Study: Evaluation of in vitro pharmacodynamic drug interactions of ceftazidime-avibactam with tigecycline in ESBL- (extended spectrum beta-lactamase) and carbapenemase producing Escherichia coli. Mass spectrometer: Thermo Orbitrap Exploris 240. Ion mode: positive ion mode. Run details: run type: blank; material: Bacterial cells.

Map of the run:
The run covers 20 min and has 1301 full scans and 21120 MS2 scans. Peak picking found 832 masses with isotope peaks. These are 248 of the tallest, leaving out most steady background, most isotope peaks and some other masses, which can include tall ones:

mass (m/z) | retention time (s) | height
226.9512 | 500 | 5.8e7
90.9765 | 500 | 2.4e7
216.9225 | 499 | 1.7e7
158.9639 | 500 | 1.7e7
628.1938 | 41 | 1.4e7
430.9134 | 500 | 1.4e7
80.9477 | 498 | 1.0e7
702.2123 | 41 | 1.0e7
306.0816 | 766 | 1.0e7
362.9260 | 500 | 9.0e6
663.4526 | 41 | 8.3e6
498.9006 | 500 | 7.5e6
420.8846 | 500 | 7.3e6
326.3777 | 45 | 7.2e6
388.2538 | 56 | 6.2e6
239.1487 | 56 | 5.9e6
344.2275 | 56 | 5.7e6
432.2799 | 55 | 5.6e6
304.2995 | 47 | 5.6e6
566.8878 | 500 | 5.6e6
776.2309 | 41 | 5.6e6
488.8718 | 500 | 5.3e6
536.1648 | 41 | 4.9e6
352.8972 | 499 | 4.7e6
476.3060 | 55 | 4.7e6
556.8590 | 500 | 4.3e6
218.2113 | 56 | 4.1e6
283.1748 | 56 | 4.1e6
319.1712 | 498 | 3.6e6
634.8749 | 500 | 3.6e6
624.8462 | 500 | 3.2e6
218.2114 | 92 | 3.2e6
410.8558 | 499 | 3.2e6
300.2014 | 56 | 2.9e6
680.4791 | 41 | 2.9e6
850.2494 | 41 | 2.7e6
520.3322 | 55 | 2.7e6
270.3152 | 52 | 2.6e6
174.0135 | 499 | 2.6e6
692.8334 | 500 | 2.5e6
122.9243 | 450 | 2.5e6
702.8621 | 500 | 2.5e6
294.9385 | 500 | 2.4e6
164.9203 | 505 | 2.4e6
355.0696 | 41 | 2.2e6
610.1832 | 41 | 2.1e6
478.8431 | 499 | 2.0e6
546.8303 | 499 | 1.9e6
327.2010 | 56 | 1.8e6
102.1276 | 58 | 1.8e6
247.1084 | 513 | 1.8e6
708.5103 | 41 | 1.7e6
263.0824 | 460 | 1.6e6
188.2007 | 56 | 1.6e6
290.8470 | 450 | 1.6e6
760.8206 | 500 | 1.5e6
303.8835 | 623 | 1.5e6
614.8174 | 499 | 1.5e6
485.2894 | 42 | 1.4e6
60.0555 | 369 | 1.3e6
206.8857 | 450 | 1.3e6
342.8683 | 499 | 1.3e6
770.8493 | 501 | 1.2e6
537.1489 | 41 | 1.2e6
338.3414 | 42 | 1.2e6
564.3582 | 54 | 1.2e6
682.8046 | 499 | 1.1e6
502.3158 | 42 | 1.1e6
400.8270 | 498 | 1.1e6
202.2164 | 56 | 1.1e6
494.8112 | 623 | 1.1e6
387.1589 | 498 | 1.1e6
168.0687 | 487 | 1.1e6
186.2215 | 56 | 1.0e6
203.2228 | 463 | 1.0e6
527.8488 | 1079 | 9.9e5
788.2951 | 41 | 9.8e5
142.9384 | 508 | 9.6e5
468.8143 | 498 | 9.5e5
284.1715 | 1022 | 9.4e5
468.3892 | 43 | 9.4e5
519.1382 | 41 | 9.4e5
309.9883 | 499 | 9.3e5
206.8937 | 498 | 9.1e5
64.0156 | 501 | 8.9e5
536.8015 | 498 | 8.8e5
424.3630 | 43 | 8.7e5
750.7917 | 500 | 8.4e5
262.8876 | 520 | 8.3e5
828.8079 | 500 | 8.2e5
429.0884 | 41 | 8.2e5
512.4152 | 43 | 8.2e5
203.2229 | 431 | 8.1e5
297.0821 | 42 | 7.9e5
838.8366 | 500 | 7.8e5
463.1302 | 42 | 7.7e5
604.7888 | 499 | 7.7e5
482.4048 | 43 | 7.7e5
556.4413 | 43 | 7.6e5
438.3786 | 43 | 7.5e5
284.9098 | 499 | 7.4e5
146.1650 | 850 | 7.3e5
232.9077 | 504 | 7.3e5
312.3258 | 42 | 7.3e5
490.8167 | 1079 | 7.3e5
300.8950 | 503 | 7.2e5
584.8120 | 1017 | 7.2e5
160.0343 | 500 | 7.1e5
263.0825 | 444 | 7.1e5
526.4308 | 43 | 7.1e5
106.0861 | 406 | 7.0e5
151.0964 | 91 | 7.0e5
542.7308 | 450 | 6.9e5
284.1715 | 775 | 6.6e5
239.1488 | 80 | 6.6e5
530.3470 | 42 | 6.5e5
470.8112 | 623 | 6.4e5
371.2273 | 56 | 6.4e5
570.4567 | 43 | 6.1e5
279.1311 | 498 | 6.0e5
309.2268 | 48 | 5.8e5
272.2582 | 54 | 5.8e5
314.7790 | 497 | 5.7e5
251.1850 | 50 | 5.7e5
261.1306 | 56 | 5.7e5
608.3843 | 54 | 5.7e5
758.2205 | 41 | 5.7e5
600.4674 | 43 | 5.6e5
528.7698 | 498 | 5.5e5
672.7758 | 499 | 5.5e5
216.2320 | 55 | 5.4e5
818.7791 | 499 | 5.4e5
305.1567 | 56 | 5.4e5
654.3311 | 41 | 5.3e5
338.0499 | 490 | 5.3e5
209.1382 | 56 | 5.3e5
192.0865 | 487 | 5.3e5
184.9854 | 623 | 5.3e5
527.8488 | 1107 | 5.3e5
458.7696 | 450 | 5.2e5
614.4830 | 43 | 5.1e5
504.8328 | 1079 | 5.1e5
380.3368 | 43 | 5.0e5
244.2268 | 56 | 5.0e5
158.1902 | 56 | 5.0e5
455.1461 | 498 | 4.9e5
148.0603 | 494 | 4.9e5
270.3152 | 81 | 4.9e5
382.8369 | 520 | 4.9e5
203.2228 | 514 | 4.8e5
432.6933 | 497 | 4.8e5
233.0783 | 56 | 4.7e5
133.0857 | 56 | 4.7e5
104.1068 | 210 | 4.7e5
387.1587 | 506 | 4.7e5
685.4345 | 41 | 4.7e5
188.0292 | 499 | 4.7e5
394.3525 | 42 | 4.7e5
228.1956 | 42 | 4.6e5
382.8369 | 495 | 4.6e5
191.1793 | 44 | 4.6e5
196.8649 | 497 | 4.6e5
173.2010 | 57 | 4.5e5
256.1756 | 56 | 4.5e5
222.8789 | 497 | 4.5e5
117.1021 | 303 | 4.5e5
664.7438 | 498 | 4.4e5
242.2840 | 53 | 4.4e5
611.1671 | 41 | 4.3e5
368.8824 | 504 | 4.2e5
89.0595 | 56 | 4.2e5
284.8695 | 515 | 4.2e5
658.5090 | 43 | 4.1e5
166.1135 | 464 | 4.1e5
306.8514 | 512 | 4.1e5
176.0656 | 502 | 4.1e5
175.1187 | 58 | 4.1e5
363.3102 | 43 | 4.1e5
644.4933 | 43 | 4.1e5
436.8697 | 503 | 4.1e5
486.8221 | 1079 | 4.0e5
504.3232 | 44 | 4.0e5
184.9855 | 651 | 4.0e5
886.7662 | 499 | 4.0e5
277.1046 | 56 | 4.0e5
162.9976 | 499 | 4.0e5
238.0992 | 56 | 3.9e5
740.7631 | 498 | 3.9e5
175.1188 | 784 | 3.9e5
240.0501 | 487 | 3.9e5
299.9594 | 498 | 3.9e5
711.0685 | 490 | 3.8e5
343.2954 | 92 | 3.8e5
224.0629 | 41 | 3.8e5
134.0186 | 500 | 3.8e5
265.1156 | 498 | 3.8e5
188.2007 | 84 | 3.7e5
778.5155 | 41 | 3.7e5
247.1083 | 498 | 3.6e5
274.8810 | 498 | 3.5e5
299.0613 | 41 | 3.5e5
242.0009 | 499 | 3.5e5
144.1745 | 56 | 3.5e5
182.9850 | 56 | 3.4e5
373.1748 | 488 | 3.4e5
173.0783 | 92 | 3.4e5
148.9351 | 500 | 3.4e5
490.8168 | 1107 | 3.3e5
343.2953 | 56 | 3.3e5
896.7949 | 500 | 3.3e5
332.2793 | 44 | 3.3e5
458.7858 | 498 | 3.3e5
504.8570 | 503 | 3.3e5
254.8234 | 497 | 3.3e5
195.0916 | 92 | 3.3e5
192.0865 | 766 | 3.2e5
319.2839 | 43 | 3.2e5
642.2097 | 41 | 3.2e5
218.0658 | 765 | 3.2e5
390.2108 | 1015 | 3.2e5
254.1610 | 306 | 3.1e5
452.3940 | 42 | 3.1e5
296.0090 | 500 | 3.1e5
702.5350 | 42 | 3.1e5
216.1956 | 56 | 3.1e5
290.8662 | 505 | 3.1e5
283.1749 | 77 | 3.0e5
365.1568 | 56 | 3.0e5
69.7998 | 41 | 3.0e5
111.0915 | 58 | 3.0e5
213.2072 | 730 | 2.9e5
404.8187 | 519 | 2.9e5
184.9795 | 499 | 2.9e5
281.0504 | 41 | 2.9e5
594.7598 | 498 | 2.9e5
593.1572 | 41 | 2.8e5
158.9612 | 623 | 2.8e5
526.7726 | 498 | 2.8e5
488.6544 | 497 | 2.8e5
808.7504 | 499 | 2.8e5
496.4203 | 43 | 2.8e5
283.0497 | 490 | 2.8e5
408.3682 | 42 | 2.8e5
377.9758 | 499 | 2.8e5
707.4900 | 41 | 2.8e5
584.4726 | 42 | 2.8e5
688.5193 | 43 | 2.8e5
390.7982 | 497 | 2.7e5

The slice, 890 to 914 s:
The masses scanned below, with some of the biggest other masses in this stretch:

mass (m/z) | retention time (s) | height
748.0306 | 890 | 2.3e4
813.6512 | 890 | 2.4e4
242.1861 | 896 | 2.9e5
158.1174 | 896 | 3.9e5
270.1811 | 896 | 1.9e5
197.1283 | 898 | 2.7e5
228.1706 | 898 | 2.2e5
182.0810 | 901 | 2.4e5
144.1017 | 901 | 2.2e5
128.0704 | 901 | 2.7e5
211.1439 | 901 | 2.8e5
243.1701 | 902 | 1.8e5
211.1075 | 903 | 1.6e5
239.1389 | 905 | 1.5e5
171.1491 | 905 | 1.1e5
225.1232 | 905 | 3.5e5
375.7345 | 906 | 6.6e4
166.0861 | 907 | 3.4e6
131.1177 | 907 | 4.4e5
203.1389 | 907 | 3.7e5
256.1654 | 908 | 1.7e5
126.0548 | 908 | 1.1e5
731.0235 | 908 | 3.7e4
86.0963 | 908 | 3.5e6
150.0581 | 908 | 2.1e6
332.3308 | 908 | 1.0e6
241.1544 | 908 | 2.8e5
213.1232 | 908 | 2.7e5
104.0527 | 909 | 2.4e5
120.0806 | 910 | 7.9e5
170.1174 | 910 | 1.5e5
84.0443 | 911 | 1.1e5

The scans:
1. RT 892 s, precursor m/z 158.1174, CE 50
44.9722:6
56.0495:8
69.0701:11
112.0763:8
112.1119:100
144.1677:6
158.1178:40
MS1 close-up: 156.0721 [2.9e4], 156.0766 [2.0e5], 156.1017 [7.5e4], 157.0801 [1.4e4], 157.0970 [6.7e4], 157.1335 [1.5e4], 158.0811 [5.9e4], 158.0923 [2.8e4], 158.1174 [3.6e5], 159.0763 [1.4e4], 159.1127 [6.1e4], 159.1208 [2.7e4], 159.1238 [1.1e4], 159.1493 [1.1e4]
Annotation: Likely formula C8H15NO2 ([M+H]+, ion C8H16NO2+). Estimated probability 0.82. Class: Carboxylic acids and derivatives.
Fragment ions: 158.1178 C8H16NO2+ (precursor); 112.1119 C7H14N+ (CH2O2 lost); 112.0763 C6H10NO+ (C2H6O lost); 69.0701 C5H9+ (C3H7NO2 lost); 56.0495 C3H6N+ (C5H10O2 lost)
Chance of each structure for C8H15NO2 [M+H]+: 2-(ethenylamino)-4-methylpentanoic acid, C=CNC(CC(C)C)C(=O)O, p=18%; 2-methyl-4-(2-methylpropyl)-1,3-oxazolidin-5-one, CC(C)CC1NC(C)OC1=O, p=9%; 2-(pentylideneamino)propanoic acid, CCCCC=NC(C)C(=O)O, p=6%; C=CNC(C(=O)O)C(C)CC (in silico), p=5%; other, p=62%

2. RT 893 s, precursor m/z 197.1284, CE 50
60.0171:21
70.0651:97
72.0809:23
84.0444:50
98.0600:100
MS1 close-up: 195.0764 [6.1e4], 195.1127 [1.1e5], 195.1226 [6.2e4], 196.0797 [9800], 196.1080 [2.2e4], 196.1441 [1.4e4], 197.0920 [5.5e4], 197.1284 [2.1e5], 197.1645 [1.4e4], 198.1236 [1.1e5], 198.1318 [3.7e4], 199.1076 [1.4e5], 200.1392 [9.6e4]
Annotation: The ion is C10H17N2O2+. Estimated probability 0.92.
Fragment ions: 98.0600 C5H8NO+ (C5H9NO lost); 84.0444 C4H6NO+ (C6H11NO lost); 72.0809 C4H10N+ (C6H7NO2 lost); 70.0651 C4H8N+ (C6H9NO2 lost)

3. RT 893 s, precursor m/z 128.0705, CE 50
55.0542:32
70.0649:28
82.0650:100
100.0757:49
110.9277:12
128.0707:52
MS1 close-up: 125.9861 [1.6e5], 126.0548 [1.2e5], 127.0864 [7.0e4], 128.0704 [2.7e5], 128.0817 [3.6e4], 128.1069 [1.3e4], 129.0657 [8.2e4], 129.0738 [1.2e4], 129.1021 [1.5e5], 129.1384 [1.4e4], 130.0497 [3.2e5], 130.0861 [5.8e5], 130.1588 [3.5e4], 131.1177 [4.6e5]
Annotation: Likely formula C6H9NO2 ([M+H]+, ion C6H10NO2+). Estimated probability 0.77.
Fragment ions: 128.0707 C6H10NO2+ (precursor); 100.0757 C5H10NO+ (CO lost); 82.0650 C5H8N+ (CH2O2 lost); 70.0649 C4H8N+ (C2H2O2 lost); 55.0542 C4H7+ (C2H3NO2 lost)

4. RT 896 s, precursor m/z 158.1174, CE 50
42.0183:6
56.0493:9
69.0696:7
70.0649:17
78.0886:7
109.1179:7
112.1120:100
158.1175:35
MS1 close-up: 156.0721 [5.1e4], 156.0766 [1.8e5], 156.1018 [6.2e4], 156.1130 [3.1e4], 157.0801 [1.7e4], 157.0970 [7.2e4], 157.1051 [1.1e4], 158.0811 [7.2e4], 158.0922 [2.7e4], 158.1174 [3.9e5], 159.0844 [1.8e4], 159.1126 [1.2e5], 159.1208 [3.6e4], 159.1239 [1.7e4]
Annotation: Likely formula C8H15NO2 ([M+H]+, ion C8H16NO2+). Estimated probability 0.83. Class: Carboxylic acids and derivatives.
Fragment ions: 158.1175 C8H16NO2+ (precursor); 112.1120 C7H14N+ (CH2O2 lost); 70.0649 C4H8N+ (C4H8O2 lost); 69.0696 C5H9+ (C3H7NO2 lost); 56.0493 C3H6N+ (C5H10O2 lost)
Chance of each structure for C8H15NO2 [M+H]+: 2-(ethenylamino)-4-methylpentanoic acid, C=CNC(CC(C)C)C(=O)O, p=18%; 2-methyl-4-(2-methylpropyl)-1,3-oxazolidin-5-one, CC(C)CC1NC(C)OC1=O, p=9%; 2-(pentylideneamino)propanoic acid, CCCCC=NC(C)C(=O)O, p=6%; C=CNC(C(=O)O)C(C)CC (in silico), p=5%; other, p=62%

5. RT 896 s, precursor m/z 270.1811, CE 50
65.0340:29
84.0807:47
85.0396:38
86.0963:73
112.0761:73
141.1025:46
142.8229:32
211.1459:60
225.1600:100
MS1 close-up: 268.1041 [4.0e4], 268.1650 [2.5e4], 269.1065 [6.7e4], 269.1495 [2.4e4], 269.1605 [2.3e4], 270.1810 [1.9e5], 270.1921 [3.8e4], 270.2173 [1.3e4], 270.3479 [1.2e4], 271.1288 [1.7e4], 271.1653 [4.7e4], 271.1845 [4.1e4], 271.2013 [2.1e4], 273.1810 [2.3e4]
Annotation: The ion is C13H24N3O3+. Estimated probability 0.94. Class: Carboxylic acids and derivatives.
Fragment ions: 225.1600 C12H21N2O2+ (CH3NO lost); 141.1025 C7H13N2O+ (C6H11NO2 lost); 112.0761 C6H10NO+ (C7H14N2O2 lost); 86.0963 C5H12N+ (C8H12N2O3 lost); 85.0396 C3H5N2O+ (C10H19NO2 lost); 84.0807 C5H10N+ (C8H14N2O3 lost)

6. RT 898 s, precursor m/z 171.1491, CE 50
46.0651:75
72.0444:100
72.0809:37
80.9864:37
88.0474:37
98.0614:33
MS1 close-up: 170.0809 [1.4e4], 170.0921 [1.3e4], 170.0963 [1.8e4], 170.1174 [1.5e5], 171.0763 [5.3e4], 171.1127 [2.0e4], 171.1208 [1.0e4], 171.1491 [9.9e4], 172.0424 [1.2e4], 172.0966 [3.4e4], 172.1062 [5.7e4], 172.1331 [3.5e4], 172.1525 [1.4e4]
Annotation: The ion is C9H19N2O+. Estimated probability 0.98.
Fragment ions: 72.0809 C4H10N+ (C5H9NO lost); 72.0444 C3H6NO+ (C6H13N lost); 46.0651 C2H8N+ (C7H11NO lost)

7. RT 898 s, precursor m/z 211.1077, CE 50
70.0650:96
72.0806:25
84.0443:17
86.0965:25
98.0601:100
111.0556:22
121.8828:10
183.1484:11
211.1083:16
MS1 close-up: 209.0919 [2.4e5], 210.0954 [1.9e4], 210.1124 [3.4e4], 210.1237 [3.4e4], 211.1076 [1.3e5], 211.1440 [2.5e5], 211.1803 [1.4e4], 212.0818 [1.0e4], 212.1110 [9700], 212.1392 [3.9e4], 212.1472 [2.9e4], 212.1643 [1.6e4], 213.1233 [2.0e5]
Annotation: The ion is C10H15N2O3+. Estimated probability 0.99.
Fragment ions: 211.1083 C10H15N2O3+ (precursor); 111.0556 C5H7N2O+ (C5H8O2 lost); 98.0601 C5H8NO+ (C5H7NO2 lost); 86.0965 C5H12N+ (C5H3NO3 lost); 84.0443 C4H6NO+ (C6H9NO2 lost); 72.0806 C4H10N+ (C6H5NO3 lost); 70.0650 C4H8N+ (C6H7NO3 lost)
Chance of each structure for C10H14N2O3 [M+H]+: Cyclic-Pro-hyp, O=C1C2CC(O)CN2C(=O)C2CCCN12, p=10%; other, p=90%

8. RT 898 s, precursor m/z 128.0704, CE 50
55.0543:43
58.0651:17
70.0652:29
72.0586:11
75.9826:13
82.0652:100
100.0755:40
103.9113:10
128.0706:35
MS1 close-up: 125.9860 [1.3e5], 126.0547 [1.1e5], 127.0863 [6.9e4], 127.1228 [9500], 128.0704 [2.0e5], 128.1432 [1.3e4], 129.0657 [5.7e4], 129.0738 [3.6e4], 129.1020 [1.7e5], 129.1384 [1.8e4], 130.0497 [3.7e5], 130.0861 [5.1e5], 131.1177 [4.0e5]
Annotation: The ion is C6H10NO2+. Estimated probability 1.00.
Fragment ions: 128.0706 C6H10NO2+ (precursor); 100.0755 C5H10NO+ (CO lost); 82.0652 C5H8N+ (CH2O2 lost); 70.0652 C4H8N+ (C2H2O2 lost); 58.0651 C3H8N+ (C3H2O2 lost); 55.0543 C4H7+ (C2H3NO2 lost)

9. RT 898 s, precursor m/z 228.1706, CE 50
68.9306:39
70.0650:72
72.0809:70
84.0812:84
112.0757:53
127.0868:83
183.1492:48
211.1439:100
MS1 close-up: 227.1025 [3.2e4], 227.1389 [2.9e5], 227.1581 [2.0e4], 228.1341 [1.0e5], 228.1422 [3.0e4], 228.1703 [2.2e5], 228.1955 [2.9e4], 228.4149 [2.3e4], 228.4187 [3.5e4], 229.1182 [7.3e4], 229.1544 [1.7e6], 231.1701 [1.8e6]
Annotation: The ion is C11H22N3O2+. Estimated probability 0.97.
Fragment ions: 211.1439 C11H19N2O2+ (NH3 lost); 183.1492 C10H19N2O+ (CH3NO lost); 127.0868 C6H11N2O+ (C5H11NO lost); 112.0757 C6H10NO+ (C5H12N2O lost); 84.0812 C5H10N+ (C6H12N2O2 lost); 72.0809 C4H10N+ (C7H12N2O2 lost); 70.0650 C4H8N+ (C7H14N2O2 lost)

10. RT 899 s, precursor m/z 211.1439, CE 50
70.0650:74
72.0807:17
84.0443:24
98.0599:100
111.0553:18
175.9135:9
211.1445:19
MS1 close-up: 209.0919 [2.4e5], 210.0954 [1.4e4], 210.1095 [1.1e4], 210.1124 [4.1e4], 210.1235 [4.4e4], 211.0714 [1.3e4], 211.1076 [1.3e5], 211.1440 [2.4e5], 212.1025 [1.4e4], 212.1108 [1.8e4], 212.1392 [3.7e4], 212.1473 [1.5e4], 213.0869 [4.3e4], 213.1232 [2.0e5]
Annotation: The ion is C11H19N2O2+. Estimated probability 1.00. Class: Carboxylic acids and derivatives.
Fragment ions: 211.1445 C11H19N2O2+ (precursor); 111.0553 C5H7N2O+ (C6H12O lost); 98.0599 C5H8NO+ (C6H11NO lost); 84.0443 C4H6NO+ (C7H13NO lost); 72.0807 C4H10N+ (C7H9NO2 lost); 70.0650 C4H8N+ (C7H11NO2 lost)

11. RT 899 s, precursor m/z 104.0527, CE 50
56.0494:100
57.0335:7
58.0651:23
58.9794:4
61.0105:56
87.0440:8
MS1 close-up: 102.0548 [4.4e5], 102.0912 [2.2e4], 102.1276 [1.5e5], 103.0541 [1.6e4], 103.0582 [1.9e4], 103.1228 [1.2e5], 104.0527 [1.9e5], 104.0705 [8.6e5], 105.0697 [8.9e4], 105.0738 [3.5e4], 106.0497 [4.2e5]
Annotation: The ion is C4H10NS+. May be an in-source fragment. Estimated probability 1.00.
Fragment ions: 61.0105 C2H5S+ (C2H5N lost); 58.0651 C3H8N+ (CH2S lost); 56.0494 C3H6N+ (CH4S lost)

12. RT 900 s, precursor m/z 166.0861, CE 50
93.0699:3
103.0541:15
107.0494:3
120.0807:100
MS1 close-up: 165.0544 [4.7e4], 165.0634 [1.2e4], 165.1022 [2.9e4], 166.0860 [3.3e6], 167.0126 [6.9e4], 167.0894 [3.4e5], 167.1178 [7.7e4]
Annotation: Neutral formula C9H11NO2 ([M+H]+); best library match Phenylalanine, SMILES NC(Cc1ccccc1)C(=O)O. Belongs to Organic acids and derivatives > Carboxylic acids and derivatives.
Fragment ions: 120.0807 C8H10N+ (CH2O2 lost); 107.0494 C7H7O+ (C2H5NO lost); 103.0541 C8H7+ (CH5NO2 lost); 93.0699 C7H9+ (C2H3NO2 lost)

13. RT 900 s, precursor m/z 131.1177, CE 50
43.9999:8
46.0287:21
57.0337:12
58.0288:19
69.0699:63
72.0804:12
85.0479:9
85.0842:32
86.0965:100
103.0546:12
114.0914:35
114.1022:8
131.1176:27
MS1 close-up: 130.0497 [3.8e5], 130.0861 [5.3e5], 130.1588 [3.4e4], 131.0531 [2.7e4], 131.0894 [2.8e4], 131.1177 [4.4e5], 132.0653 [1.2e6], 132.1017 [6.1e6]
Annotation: Likely formula C6H14N2O ([M+H]+, ion C6H15N2O+). Estimated probability 0.97. Class: Carboxylic acids and derivatives.
Fragment ions: 131.1176 C6H15N2O+ (precursor); 114.0914 C6H12NO+ (NH3 lost); 86.0965 C5H12N+ (CH3NO lost); 72.0804 C4H10N+ (C2H5NO lost); 69.0699 C5H9+ (CH6N2O lost); 58.0288 C2H4NO+ (C4H11N lost); 57.0337 C3H5O+ (C3H10N2 lost); 46.0287 CH4NO+ (C5H11N lost)
Chance of each structure for C6H14N2O [M+H]+: N-(5-aminopentyl)formamide, NCCCCCNC=O, p=45%; other, p=55%

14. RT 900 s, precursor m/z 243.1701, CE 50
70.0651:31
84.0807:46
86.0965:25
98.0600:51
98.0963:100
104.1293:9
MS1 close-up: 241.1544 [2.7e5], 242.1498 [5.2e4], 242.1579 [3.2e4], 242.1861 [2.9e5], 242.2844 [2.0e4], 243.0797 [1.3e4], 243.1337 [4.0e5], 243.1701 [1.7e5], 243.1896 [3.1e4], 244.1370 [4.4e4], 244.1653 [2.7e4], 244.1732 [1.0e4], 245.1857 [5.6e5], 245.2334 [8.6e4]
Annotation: The ion is C12H23N2O3+. Estimated probability 0.96.
Fragment ions: 98.0963 C6H12N+ (C6H11NO3 lost); 98.0600 C5H8NO+ (C7H15NO2 lost); 86.0965 C5H12N+ (C7H11NO3 lost); 84.0807 C5H10N+ (C7H13NO3 lost); 70.0651 C4H8N+ (C8H15NO3 lost)

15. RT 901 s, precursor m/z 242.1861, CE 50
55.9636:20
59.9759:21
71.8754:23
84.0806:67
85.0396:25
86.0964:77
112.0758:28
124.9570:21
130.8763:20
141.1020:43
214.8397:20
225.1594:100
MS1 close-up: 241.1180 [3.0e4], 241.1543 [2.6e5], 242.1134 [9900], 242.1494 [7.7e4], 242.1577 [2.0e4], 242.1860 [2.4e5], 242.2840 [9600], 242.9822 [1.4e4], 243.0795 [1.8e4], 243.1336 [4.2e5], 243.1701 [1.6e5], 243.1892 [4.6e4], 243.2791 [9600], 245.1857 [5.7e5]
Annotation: The ion is C12H24N3O2+. Estimated probability 1.00.
Fragment ions: 225.1594 C12H21N2O2+ (NH3 lost); 141.1020 C7H13N2O+ (C5H11NO lost); 112.0758 C6H10NO+ (C6H14N2O lost); 86.0964 C5H12N+ (C7H12N2O2 lost); 85.0396 C3H5N2O+ (C9H19NO lost); 84.0806 C5H10N+ (C7H14N2O2 lost)

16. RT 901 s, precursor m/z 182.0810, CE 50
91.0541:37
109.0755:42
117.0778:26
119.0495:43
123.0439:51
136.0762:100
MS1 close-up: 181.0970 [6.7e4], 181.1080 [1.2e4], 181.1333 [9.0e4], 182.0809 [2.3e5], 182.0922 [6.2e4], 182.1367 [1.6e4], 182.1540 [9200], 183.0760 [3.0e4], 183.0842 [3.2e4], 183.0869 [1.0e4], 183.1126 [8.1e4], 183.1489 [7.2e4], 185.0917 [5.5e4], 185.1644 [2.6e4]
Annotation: C9H11NO3, seen as [M+H]+; assigned to Tyrosine, NC(Cc1ccc(O)cc1)C(=O)O. Estimated probability 0.92. Class: Carboxylic acids and derivatives.
Fragment ions: 136.0762 C8H10NO+ tyrosine immonium; 123.0439 C7H7O2+ (C2H5NO lost); 119.0495 C8H7O+ (CH5NO2 lost); 91.0541 C7H7+ benzyl/tropylium
Chance of each structure for C9H11NO3 [M+H]+: Tyrosine, NC(Cc1ccc(O)cc1)C(=O)O, p=92%; other, p=8%

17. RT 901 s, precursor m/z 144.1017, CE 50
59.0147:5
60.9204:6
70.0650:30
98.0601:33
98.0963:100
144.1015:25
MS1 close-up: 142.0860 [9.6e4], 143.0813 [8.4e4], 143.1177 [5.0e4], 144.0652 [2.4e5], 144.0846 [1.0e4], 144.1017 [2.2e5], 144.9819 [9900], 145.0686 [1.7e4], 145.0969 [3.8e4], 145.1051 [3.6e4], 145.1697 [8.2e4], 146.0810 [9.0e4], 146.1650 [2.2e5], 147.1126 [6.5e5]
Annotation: The ion is C7H14NO2+. Estimated probability 1.00. Class: Carboxylic acids and derivatives.
Fragment ions: 144.1015 C7H14NO2+ (precursor); 98.0963 C6H12N+ (CH2O2 lost); 98.0601 C5H8NO+ (C2H6O lost); 70.0650 C4H8N+ (C3H6O2 lost)

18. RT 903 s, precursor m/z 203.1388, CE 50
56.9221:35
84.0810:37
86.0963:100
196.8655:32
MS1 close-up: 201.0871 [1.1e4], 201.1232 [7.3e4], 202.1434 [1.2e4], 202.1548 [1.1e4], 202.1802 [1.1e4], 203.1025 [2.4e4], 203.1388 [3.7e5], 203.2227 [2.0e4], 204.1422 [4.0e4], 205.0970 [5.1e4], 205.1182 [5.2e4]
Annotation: The ion is C9H19N2O3+. Estimated probability 0.95. Class: Carboxylic acids and derivatives.
Fragment ions: 86.0963 C5H12N+ (C4H7NO3 lost); 84.0810 C5H10N+ (C4H9NO3 lost)

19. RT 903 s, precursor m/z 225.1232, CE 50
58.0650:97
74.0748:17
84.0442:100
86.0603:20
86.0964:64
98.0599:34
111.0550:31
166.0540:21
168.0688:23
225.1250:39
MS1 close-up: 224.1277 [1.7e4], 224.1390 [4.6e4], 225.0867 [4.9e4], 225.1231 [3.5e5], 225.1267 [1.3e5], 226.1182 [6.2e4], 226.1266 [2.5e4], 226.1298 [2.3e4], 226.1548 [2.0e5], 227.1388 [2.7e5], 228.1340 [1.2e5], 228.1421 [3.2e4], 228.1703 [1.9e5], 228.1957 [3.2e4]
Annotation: The ion is C11H17N2O3+. Estimated probability 0.99.
Fragment ions: 225.1250 C11H17N2O3+ (precursor); 111.0550 C5H7N2O+ (C6H10O2 lost); 98.0599 C5H8NO+ (C6H9NO2 lost); 86.0964 C5H12N+ (C6H5NO3 lost); 86.0603 C4H8NO+ (C7H9NO2 lost); 84.0442 C4H6NO+ (C7H11NO2 lost); 58.0650 C3H8N+ (C8H9NO3 lost)

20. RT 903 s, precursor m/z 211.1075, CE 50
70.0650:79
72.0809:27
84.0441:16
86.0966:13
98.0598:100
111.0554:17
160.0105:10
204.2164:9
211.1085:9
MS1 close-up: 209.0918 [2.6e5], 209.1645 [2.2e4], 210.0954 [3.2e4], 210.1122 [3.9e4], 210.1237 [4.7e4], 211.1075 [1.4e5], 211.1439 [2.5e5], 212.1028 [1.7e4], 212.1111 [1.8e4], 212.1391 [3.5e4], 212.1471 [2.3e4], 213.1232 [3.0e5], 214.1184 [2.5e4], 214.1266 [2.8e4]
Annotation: The ion is C10H15N2O3+. Estimated probability 0.99.
Fragment ions: 211.1085 C10H15N2O3+ (precursor); 111.0554 C5H7N2O+ (C5H8O2 lost); 98.0598 C5H8NO+ (C5H7NO2 lost); 86.0966 C5H12N+ (C5H3NO3 lost); 84.0441 C4H6NO+ (C6H9NO2 lost); 72.0809 C4H10N+ (C6H5NO3 lost); 70.0650 C4H8N+ (C6H7NO3 lost)
Chance of each structure for C10H14N2O3 [M+H]+: Cyclic-Pro-hyp, O=C1C2CC(O)CN2C(=O)C2CCCN12, p=10%; other, p=90%

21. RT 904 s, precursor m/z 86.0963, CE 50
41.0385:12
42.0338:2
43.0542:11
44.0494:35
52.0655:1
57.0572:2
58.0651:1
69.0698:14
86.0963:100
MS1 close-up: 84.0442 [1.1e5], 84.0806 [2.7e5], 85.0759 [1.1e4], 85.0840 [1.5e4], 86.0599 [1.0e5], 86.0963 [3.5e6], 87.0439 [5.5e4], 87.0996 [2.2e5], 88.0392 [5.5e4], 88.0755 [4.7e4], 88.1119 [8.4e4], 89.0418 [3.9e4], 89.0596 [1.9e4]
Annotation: The ion is C5H12N+. May be an in-source fragment. Estimated probability 1.00.
Fragment ions: 86.0963 C5H12N+ (precursor); 69.0698 C5H9+ (NH3 lost); 58.0651 C3H8N+ (C2H4 lost); 44.0494 C2H6N+ (C3H6 lost); 43.0542 C3H7+ (C2H5N lost); 42.0338 C2H4N+ (C3H8 lost); 41.0385 C3H5+ (C2H7N lost)

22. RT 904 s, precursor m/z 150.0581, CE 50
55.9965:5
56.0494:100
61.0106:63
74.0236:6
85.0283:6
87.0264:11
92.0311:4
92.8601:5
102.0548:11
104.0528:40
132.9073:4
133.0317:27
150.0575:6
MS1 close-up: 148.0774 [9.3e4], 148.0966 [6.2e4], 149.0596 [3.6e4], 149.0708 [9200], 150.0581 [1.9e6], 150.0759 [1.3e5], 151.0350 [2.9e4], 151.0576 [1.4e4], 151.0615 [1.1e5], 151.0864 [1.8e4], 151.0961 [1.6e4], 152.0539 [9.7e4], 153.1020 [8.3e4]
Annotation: [M+H]+, C5H11NO2S, CSCCC(N)C(=O)O, Methionine [level 2]. Compound class: Organic acids and derivatives / Carboxylic acids and derivatives.
Fragment ions: 150.0575 C5H12NO2S+ (precursor); 133.0317 C5H9O2S+ (NH3 lost); 104.0528 C4H10NS+ (CH2O2 lost); 102.0548 C4H8NO2+ (CH4S lost); 87.0264 C4H7S+ (CH5NO2 lost); 85.0283 C4H5O2+; 74.0236 C2H4NO2+ (C3H8S lost); 61.0106 C2H5S+ (C3H7NO2 lost); 56.0494 C3H6N+ (C2H6O2S lost)

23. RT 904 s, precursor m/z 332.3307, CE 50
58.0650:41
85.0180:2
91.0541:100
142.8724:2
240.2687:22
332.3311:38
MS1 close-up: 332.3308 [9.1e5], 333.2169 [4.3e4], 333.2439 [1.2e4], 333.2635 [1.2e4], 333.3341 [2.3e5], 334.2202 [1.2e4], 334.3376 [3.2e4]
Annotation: The ion is C23H42N+. Estimated probability 1.00. Class: Benzene and substituted derivatives.
Fragment ions: 332.3311 C23H42N+ (precursor); 240.2687 C16H34N+ (C7H8 lost); 91.0541 C7H7+; 58.0650 C3H8N+

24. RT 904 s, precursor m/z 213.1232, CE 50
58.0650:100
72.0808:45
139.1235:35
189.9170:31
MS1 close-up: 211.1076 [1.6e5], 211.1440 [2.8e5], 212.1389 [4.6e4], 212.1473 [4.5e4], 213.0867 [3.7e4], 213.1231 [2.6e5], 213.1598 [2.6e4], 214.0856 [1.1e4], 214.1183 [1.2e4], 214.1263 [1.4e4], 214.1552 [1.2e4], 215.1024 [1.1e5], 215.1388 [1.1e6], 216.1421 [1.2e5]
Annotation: The ion is C10H17N2O3+. Estimated probability 0.97.
Fragment ions: 139.1235 C8H15N2+ (C2H2O3 lost); 72.0808 C4H10N+ (C6H7NO3 lost); 58.0650 C3H8N+ (C7H9NO3 lost)

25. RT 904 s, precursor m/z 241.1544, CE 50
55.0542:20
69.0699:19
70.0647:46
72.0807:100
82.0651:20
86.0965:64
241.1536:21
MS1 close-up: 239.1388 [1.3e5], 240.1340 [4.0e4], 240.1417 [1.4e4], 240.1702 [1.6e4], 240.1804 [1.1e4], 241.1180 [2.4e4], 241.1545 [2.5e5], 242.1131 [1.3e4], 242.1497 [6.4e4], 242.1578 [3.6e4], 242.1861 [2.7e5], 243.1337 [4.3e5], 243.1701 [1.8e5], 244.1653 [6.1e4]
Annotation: The ion is C12H21N2O3+. Estimated probability 1.00. Class: Carboxylic acids and derivatives.
Fragment ions: 241.1536 C12H21N2O3+ (precursor); 86.0965 C5H12N+ (C7H9NO3 lost); 82.0651 C5H8N+ (C7H13NO3 lost); 72.0807 C4H10N+ (C8H11NO3 lost); 70.0647 C4H8N+ (C8H13NO3 lost); 69.0699 C5H9+ (C7H12N2O3 lost); 55.0542 C4H7+ (C8H14N2O3 lost)

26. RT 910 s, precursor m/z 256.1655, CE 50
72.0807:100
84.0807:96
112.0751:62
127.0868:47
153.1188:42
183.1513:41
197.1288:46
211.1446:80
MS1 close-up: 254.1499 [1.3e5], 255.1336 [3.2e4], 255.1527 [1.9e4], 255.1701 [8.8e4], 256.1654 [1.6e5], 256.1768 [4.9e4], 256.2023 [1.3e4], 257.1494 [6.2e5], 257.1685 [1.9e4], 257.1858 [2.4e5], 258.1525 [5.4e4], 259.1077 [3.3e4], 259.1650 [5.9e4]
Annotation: The ion is C12H22N3O3+. Estimated probability 0.99. Class: Carboxylic acids and derivatives.
Fragment ions: 211.1446 C11H19N2O2+ (CH3NO lost); 197.1288 C10H17N2O2+ (C2H5NO lost); 127.0868 C6H11N2O+ (C6H11NO2 lost); 112.0751 C6H10NO+ (C6H12N2O2 lost); 84.0807 C5H10N+ (C7H12N2O3 lost); 72.0807 C4H10N+ (C8H12N2O3 lost)

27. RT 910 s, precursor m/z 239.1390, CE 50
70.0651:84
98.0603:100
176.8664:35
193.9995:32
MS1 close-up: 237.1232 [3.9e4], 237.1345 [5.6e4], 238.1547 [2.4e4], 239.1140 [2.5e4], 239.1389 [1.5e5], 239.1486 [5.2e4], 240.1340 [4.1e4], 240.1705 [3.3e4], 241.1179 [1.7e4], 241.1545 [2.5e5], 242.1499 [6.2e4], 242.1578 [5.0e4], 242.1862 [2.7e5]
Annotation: The ion is C12H19N2O3+. This ion alone may not settle the call. Estimated probability 0.92.
Fragment ions: 98.0603 C5H8NO+ (C7H11NO2 lost); 70.0651 C4H8N+ (C8H11NO3 lost)

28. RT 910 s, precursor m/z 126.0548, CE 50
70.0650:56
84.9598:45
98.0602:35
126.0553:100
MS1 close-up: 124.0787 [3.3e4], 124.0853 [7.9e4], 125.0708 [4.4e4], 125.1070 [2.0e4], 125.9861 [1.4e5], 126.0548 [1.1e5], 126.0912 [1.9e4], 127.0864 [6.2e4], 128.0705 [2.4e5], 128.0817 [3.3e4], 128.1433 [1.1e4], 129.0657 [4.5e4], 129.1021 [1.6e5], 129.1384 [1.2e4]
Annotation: The ion is C6H8NO2+. Estimated probability 0.98.
Fragment ions: 126.0553 C6H8NO2+ (precursor); 98.0602 C5H8NO+ (CO lost); 70.0650 C4H8N+ (C2O2 lost)

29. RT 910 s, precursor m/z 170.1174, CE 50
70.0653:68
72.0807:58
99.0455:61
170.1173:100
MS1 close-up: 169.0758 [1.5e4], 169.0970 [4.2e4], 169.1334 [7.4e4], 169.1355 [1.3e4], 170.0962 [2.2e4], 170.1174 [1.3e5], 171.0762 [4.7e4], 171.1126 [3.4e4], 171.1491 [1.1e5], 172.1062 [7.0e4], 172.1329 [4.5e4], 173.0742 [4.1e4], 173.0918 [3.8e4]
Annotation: Likely formula C9H15NO2 ([M+H]+, ion C9H16NO2+). Estimated probability 0.90.
Fragment ions: 170.1173 C9H16NO2+ (precursor); 72.0807 C4H10N+ (C5H6O2 lost); 70.0653 C4H8N+ (C5H8O2 lost)
Chance of each structure for C9H15NO2 [M+H]+: 2-methyl-4-pyrrolidin-1-ylbut-2-enoic acid, CC(=CCN1CCCC1)C(=O)O, p=13%; 5-pyrrolidin-1-ylpent-3-enoic acid, O=C(O)CC=CCN1CCCC1, p=6%; other, p=81%

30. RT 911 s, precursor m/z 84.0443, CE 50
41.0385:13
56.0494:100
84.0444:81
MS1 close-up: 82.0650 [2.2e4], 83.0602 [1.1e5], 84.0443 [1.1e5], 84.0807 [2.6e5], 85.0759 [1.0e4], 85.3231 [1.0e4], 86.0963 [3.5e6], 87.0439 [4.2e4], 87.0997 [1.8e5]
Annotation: The ion is C4H6NO+. Estimated probability 1.00.
Fragment ions: 84.0444 C4H6NO+ (precursor); 56.0494 C3H6N+ (CO lost); 41.0385 C3H5+ (HNCO lost)

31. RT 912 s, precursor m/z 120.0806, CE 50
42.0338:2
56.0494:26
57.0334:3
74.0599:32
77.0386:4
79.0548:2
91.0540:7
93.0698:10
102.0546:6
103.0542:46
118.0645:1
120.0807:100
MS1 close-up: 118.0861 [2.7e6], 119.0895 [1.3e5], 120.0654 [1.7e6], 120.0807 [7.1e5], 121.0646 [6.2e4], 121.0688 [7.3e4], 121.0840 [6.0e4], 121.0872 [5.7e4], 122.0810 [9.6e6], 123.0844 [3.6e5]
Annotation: The ion is C8H10N+. May be an in-source fragment. Estimated probability 1.00.
Fragment ions: 120.0807 C8H10N+ (precursor); 103.0542 C8H7+ (NH3 lost); 93.0698 C7H9+ (HCN lost); 91.0540 C7H7+ (CH3N lost); 77.0386 C6H5+ (C2H5N lost); 56.0494 C3H6N+ (C5H4 lost); 42.0338 C2H4N+ (C6H6 lost)

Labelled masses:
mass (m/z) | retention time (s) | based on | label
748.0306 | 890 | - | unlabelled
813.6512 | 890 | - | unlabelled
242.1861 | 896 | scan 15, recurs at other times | C12H24N3O2+ (perhaps background, or a peak's tail)
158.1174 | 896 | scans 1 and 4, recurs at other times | probably C8H15NO2 [M+H]+ (perhaps background, or a peak's tail)
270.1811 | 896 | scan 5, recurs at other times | C13H24N3O3+ (perhaps background, or a peak's tail)
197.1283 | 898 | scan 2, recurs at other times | C10H17N2O2+ (perhaps background, or a peak's tail)
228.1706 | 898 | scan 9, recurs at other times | C11H22N3O2+ (perhaps background, or a peak's tail)
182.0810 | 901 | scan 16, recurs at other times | Tyrosine, C9H11NO3 [M+H]+ (perhaps background, or a peak's tail)
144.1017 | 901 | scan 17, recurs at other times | C7H14NO2+ (perhaps background, or a peak's tail)
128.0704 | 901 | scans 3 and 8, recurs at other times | probably C6H9NO2 [M+H]+ (perhaps background, or a peak's tail)
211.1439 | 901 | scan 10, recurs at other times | C11H19N2O2+ (perhaps background, or a peak's tail)
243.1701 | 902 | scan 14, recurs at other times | C12H23N2O3+ (perhaps background, or a peak's tail)
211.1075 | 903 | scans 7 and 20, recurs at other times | C10H15N2O3+ (perhaps background, or a peak's tail)
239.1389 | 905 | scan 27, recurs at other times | probably C12H19N2O3+ (perhaps background, or a peak's tail)
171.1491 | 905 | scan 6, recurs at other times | C9H19N2O+ (perhaps background, or a peak's tail)
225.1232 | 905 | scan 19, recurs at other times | C11H17N2O3+ (perhaps background, or a peak's tail)
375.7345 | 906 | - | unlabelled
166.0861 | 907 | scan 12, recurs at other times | putatively Phenylalanine, C9H11NO2 [M+H]+ (perhaps background, or a peak's tail)
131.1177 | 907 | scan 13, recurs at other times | probably C6H14N2O [M+H]+ (perhaps background, or a peak's tail)
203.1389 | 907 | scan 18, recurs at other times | C9H19N2O3+ (perhaps background, or a peak's tail)
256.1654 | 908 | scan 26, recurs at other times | C12H22N3O3+ (perhaps background, or a peak's tail)
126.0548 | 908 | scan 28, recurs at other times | C6H8NO2+ (perhaps background, or a peak's tail)
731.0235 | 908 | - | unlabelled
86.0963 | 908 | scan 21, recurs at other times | C5H12N+ (perhaps background, or a peak's tail)
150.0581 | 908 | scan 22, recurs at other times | putatively Methionine, C5H11NO2S [M+H]+ (perhaps background, or a peak's tail)
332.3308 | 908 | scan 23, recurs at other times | C23H42N+ (perhaps background, or a peak's tail)
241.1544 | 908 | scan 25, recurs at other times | C12H21N2O3+ (perhaps background, or a peak's tail)
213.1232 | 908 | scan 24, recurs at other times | C10H17N2O3+ (perhaps background, or a peak's tail)
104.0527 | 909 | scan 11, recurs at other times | C4H10NS+ (perhaps background, or a peak's tail)
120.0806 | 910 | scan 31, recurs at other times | C8H10N+ (perhaps background, or a peak's tail)
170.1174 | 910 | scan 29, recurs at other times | probably C9H15NO2 [M+H]+ (perhaps background, or a peak's tail)
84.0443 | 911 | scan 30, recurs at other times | C4H6NO+ (perhaps background, or a peak's tail)